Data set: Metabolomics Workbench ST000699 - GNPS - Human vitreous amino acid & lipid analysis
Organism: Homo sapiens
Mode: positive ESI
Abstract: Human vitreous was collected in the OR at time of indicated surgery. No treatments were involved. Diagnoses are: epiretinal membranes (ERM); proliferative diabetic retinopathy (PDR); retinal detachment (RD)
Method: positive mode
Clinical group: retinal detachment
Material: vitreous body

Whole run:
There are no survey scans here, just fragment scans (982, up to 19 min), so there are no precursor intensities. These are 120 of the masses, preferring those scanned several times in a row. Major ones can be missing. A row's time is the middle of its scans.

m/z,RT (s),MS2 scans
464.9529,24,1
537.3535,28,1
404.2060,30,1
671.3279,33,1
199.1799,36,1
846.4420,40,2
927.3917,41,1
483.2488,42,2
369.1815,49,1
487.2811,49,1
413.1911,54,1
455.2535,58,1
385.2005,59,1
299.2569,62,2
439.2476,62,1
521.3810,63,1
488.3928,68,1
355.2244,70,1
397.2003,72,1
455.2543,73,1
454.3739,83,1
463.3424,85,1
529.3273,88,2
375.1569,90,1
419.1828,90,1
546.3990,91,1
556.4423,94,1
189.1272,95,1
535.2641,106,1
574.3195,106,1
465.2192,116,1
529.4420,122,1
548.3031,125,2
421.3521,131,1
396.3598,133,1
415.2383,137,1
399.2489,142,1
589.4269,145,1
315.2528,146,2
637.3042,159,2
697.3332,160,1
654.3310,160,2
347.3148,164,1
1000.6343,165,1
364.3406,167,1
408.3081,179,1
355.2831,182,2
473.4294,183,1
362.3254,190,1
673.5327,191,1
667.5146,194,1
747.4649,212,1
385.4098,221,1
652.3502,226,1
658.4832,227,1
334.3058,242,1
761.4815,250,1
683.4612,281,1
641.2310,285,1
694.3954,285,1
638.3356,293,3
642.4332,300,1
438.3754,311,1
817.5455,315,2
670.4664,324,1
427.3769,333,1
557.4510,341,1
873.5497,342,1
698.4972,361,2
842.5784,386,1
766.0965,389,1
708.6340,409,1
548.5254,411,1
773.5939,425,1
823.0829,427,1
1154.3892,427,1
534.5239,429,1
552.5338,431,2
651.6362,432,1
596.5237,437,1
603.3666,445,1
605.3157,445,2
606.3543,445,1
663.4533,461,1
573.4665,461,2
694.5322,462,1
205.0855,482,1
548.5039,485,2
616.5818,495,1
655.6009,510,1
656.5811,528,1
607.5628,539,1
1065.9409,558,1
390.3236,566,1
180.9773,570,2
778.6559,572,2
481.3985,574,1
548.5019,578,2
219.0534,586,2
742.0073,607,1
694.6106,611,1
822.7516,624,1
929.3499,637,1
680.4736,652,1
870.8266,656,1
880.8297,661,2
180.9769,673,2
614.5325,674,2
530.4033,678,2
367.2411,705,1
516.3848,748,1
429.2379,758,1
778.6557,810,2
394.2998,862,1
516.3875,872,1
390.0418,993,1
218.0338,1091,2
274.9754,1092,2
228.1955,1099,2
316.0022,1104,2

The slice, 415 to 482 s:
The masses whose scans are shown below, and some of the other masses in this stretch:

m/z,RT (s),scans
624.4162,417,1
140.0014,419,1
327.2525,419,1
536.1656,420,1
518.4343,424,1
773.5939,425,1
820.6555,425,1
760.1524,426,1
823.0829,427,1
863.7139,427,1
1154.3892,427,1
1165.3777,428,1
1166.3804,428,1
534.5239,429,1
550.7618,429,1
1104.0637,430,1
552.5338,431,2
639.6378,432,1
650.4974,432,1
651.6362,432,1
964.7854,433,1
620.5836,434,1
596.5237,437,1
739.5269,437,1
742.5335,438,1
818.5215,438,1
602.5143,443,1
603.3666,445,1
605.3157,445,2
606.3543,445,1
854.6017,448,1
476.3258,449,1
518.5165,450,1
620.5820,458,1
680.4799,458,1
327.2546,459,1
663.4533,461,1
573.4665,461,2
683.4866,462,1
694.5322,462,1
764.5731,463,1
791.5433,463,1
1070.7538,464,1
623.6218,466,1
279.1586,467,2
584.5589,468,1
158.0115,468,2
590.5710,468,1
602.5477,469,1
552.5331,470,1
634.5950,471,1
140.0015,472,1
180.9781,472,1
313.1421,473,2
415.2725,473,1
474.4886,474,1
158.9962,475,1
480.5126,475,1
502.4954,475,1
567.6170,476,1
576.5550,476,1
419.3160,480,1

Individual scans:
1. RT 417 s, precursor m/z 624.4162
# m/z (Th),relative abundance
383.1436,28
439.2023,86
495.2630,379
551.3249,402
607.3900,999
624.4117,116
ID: Losses from the precursor: NH3 to 607.3900. Ion formula probably C38H59NO4P+. Another ion of the same compound would help confirm this. Confidence 0.55.

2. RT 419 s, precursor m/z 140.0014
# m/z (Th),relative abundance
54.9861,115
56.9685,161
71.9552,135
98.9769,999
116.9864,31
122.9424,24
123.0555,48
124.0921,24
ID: Reads as inorganic or metal-containing ion. Confidence 0.80.

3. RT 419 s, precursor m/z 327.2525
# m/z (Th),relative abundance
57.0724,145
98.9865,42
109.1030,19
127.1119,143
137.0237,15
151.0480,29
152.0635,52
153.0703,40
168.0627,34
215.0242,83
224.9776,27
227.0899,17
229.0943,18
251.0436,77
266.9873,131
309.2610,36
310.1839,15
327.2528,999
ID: Ion formula probably C19H35O4+. Possibly formed in the source.

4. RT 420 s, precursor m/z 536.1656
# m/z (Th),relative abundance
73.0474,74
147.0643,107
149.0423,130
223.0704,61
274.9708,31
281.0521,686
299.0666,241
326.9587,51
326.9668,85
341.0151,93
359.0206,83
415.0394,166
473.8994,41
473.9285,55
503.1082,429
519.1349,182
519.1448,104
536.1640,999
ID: Reads as siloxane background ion. Confidence 0.95.

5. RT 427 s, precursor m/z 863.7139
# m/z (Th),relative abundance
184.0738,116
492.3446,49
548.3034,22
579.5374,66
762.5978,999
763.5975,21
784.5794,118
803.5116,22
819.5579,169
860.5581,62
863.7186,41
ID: Assigned product ions: 762.5978 C42H85NO8P+, 579.5374 C37H71O4+, 492.3446 C25H51NO6P+, 184.0738 C5H15NO4P+. Ion formula probably C48H100N2O8P+. Confidence 0.87. Class: Glycerophospholipids.

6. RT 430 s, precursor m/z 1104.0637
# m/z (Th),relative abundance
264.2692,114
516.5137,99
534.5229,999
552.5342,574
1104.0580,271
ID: Ion formula probably C70H139N2O6+. Much of the strong signal is not assigned to this ion.

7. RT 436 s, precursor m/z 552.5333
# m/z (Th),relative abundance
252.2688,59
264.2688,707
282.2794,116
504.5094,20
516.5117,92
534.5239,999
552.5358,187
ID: Lipid: Cer 18:1;O2/17:0 (C35H69NO3, [M+H]+).

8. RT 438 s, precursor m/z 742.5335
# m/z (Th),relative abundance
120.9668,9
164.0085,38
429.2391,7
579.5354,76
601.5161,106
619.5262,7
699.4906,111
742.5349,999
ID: Losses from the precursor: C2H8NO4P to 601.5161. Fragments: 699.4906 C37H73NaO8P+, 601.5161 C37H70NaO4+. Tentatively the lipid PE 34:0 (C39H78NO8P, [M+Na]+). Confidence 0.66.

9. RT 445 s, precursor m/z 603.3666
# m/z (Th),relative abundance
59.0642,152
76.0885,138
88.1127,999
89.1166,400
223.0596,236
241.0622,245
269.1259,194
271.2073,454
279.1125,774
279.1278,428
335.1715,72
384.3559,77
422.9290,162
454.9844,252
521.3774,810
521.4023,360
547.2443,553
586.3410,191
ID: Losses from the precursor: NH3 to 586.3410. Fragments with one fitting formula: 88.1127 C5H14N+. Tentative formulas, best first: C30H55N2O8S+ 0.09. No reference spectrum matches.

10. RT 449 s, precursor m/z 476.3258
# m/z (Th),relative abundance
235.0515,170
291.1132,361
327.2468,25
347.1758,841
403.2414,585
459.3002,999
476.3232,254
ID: Losses from the precursor: NH3 to 459.3002. Assigned ions: 459.3002 C28H44O3P+, 403.2414 C24H36O3P+, 347.1758 C20H28O3P+. [M+NH4]+ of C28H43O3P; best candidate, uncertain: bis(2,4-ditert-butylphenyl) hydrogen phosphite, CC(C)(C)c1ccc(OP(O)Oc2ccc(C(C)(C)C)cc2C(C)(C)C)c(C(C)(C)C)c1. Confidence 0.55.
Ranked candidates for C28H43O3P [M+NH4]+:
  bis(2,4-ditert-butylphenyl) hydrogen phosphite, CC(C)(C)c1ccc(OP(O)Oc2ccc(C(C)(C)C)cc2C(C)(C)C)c(C(C)(C)C)c1, p=0.55
  something else, p=0.45

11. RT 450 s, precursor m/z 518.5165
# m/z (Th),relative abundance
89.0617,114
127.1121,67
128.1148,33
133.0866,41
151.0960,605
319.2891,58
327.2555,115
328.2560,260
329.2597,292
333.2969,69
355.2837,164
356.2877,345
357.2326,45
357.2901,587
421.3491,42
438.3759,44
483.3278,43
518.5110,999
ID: Ion formula probably C31H68NO4+.

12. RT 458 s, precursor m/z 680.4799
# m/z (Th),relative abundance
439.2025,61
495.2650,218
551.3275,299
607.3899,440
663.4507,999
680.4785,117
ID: Assigned product ions: 663.4507 C42H64O4P+, 607.3899 C38H56O4P+, 551.3275 C34H48O4P+, 495.2650 C30H40O4P+. [M+NH4]+ of C42H63O4P; probably Tris(2,4-di-tert-butylphenyl)phosphate, CC(C)(C)c1ccc(OP(=O)(Oc2ccc(C(C)(C)C)cc2C(C)(C)C)Oc2ccc(C(C)(C)C)cc2C(C)(C)C)c(C(C)(C)C)c1 or a near isomer. Confidence 0.78.
Ranked candidates for C42H63O4P [M+NH4]+:
  Tris(2,4-di-tert-butylphenyl)phosphate, CC(C)(C)c1ccc(OP(=O)(Oc2ccc(C(C)(C)C)cc2C(C)(C)C)Oc2ccc(C(C)(C)C)cc2C(C)(C)C)c(C(C)(C)C)c1, p=0.49
  tris(3,5-ditert-butylphenyl) phosphate, CC(C)(C)c1cc(OP(=O)(Oc2cc(C(C)(C)C)cc(C(C)(C)C)c2)Oc2cc(C(C)(C)C)cc(C(C)(C)C)c2)cc(C(C)(C)C)c1, p=0.04
  something else, p=0.47

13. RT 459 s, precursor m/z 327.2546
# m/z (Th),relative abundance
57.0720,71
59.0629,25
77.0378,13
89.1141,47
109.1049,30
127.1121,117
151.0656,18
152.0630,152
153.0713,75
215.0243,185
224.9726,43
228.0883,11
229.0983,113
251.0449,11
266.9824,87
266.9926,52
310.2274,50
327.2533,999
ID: Fragments with one fitting formula: 127.1121 C8H15O+, 77.0378 C6H5+. No formula scored well. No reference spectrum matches.

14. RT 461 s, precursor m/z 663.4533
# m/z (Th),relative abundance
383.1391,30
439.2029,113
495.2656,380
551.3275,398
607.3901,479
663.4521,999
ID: Appears at about the same time as scan 12, and the two masses fit one molecule, C42H63O4P, as [M+NH4]+ there and [M+H]+ here. Neutral formula C42H63O4P ([M+H]+); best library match Tris(2,4-di-tert-butylphenyl)phosphate, SMILES CC(C)(C)c1ccc(OP(=O)(Oc2ccc(C(C)(C)C)cc2C(C)(C)C)Oc2ccc(C(C)(C)C)cc2C(C)(C)C)c(C(C)(C)C)c1.

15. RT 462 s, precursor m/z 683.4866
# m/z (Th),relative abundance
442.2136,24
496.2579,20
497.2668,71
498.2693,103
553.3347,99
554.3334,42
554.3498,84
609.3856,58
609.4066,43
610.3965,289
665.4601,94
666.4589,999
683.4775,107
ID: Losses from the precursor: NH3 to 666.4589. Tentative formulas, best first: C37H67N2O9+ 0.20. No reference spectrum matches.

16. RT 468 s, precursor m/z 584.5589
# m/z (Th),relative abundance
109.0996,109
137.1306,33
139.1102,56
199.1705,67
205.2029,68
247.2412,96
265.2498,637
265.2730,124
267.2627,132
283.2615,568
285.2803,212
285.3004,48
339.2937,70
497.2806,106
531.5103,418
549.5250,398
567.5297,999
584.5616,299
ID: Losses from the precursor: H2O + NH3 to 549.5250. Peaks explained: 549.5250 C36H69O3+, 285.2803 C18H37O2+, 247.2412 C18H31+, 199.1705 C12H23O2+. Ion C36H74NO4+, likely [M+NH4]+ of C36H70O4; structure open.

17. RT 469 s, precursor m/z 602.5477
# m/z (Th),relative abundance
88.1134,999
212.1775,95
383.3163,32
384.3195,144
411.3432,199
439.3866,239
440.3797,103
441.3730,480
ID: The ion is C37H73NNaO3+. Another ion of the same compound would help confirm this.

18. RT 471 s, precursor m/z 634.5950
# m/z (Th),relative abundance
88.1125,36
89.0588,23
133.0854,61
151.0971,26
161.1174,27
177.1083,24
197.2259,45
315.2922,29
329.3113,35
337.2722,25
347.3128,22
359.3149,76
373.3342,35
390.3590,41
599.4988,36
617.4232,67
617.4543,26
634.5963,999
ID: Fragments with one fitting formula: 88.1125 C5H14N+. No formula scored well. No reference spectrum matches.

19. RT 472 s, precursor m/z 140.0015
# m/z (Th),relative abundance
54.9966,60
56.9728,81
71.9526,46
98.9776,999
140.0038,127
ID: Reads as inorganic or metal-containing ion. Confidence 0.80.

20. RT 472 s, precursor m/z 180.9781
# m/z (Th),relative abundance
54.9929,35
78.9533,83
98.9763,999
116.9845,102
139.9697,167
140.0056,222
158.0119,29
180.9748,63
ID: Reads as inorganic or metal-containing ion. Confidence 0.80.

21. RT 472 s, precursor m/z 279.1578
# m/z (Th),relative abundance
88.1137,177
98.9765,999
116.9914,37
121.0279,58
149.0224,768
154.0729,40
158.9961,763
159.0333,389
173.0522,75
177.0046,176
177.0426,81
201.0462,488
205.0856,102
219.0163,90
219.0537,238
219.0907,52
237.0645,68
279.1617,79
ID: Reads as calcium adduct ion (CaC10H27N2O4+). Confidence 0.73.

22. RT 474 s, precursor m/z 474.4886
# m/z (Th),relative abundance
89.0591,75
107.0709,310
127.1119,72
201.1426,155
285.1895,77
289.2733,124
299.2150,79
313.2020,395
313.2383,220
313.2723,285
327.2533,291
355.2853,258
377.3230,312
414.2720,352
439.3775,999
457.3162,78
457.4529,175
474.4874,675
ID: Ion C29H64NO3+, likely [M+NH4]+ of C29H60O3; structure open.

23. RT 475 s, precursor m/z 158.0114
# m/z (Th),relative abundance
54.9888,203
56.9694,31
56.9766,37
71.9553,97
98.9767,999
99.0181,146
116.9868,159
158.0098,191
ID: Reads as inorganic or metal-containing ion. Confidence 0.80.

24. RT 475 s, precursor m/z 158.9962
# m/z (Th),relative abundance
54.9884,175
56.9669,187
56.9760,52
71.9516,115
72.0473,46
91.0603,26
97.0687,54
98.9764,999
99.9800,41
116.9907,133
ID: Reads as inorganic or metal-containing ion. Confidence 0.80.

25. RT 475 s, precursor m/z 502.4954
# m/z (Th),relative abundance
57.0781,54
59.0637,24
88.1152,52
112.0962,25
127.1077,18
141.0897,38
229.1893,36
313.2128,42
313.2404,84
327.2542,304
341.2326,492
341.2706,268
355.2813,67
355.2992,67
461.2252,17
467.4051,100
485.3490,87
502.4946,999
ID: Ion formula probably C32H65NNaO+. Another ion of the same compound would help confirm this.

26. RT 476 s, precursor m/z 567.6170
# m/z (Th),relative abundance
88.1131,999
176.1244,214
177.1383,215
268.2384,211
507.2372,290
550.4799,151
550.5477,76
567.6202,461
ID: Fragments with one fitting formula: 88.1131 C5H14N+. Tentative formulas, best first: C37H79N2O+ 0.13. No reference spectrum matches.

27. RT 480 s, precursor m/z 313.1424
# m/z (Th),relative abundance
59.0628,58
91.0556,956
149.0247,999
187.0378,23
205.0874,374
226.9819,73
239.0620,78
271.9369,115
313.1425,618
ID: The ion is C19H21O4+. A better scan would help confirm this.

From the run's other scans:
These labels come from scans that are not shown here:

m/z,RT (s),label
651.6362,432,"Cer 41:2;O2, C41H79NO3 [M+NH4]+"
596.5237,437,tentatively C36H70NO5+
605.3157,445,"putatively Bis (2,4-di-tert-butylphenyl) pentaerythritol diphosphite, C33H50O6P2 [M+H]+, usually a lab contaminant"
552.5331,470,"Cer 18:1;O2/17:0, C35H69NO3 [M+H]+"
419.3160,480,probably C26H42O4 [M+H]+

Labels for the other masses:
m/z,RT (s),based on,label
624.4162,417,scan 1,tentatively C38H59NO4P+
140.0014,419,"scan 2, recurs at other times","probably an inorganic or metal-containing ion (perhaps background, or a peak's tail)"
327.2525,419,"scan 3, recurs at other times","tentatively C19H35O4+ (perhaps background, or a peak's tail)"
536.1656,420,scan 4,probably a siloxane background ion
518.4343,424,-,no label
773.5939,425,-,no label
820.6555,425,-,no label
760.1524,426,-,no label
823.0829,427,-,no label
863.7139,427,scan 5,tentatively C48H100N2O8P+
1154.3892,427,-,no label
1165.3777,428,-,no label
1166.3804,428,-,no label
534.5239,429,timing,probably [M+H-H2O]+ of the molecule that gives 552.5338 (Cer 18:1;O2/17:0)
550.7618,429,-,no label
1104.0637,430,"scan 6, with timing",probably [2M+H]+ of the molecule that gives 552.5338 (Cer 18:1;O2/17:0)
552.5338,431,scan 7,"Cer 18:1;O2/17:0, C35H69NO3 [M+H]+"
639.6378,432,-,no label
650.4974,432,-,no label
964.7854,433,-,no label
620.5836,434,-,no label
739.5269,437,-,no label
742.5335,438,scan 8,"tentatively PE 34:0, C39H78NO8P [M+Na]+"
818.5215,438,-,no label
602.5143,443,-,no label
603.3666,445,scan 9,no label
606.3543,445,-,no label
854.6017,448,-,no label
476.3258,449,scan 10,"tentatively bis(2,4-ditert-butylphenyl) hydrogen phosphite, C28H43O3P [M+NH4]+, usually a lab contaminant"
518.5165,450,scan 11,tentatively C31H68NO4+
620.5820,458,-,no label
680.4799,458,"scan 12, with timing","probably [M+NH4]+ of the molecule that gives 663.4533 (putatively Tris(2,4-di-tert-butylphenyl)phosphate), usually a lab contaminant"
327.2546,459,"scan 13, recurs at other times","no label (perhaps background, or a peak's tail)"
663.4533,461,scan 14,"putatively Tris(2,4-di-tert-butylphenyl)phosphate, C42H63O4P [M+H]+, usually a lab contaminant"
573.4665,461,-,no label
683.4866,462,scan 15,no label
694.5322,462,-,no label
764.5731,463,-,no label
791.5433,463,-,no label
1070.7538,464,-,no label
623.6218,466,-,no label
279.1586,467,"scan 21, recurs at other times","probably a calcium adduct ion (perhaps background, or a peak's tail)"
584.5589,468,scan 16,probably C36H70O4 [M+NH4]+
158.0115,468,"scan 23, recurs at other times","probably an inorganic or metal-containing ion (perhaps background, or a peak's tail)"
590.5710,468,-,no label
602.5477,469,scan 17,probably C37H73NNaO3+
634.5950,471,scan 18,no label
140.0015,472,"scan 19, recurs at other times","probably an inorganic or metal-containing ion (perhaps background, or a peak's tail)"
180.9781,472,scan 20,probably an inorganic or metal-containing ion
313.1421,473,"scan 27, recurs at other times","probably C19H21O4+ (perhaps background, or a peak's tail)"
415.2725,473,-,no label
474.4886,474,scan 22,probably C29H60O3 [M+NH4]+
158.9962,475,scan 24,probably an inorganic or metal-containing ion
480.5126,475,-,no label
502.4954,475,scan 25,tentatively C32H65NNaO+
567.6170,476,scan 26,no label
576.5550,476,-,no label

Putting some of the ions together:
- At 431 s, 3 masses probably come from one molecule, Cer 18:1;O2/17:0 (C35H69NO3): 552.5338 [M+H]+, 534.5239 [M+H-H2O]+ and 1104.0637 [2M+H]+.
- At 461 s, 2 masses probably come from one molecule, putatively Tris(2,4-di-tert-butylphenyl)phosphate (C42H63O4P), usually a lab contaminant: 663.4533 [M+H]+ and 680.4799 [M+NH4]+.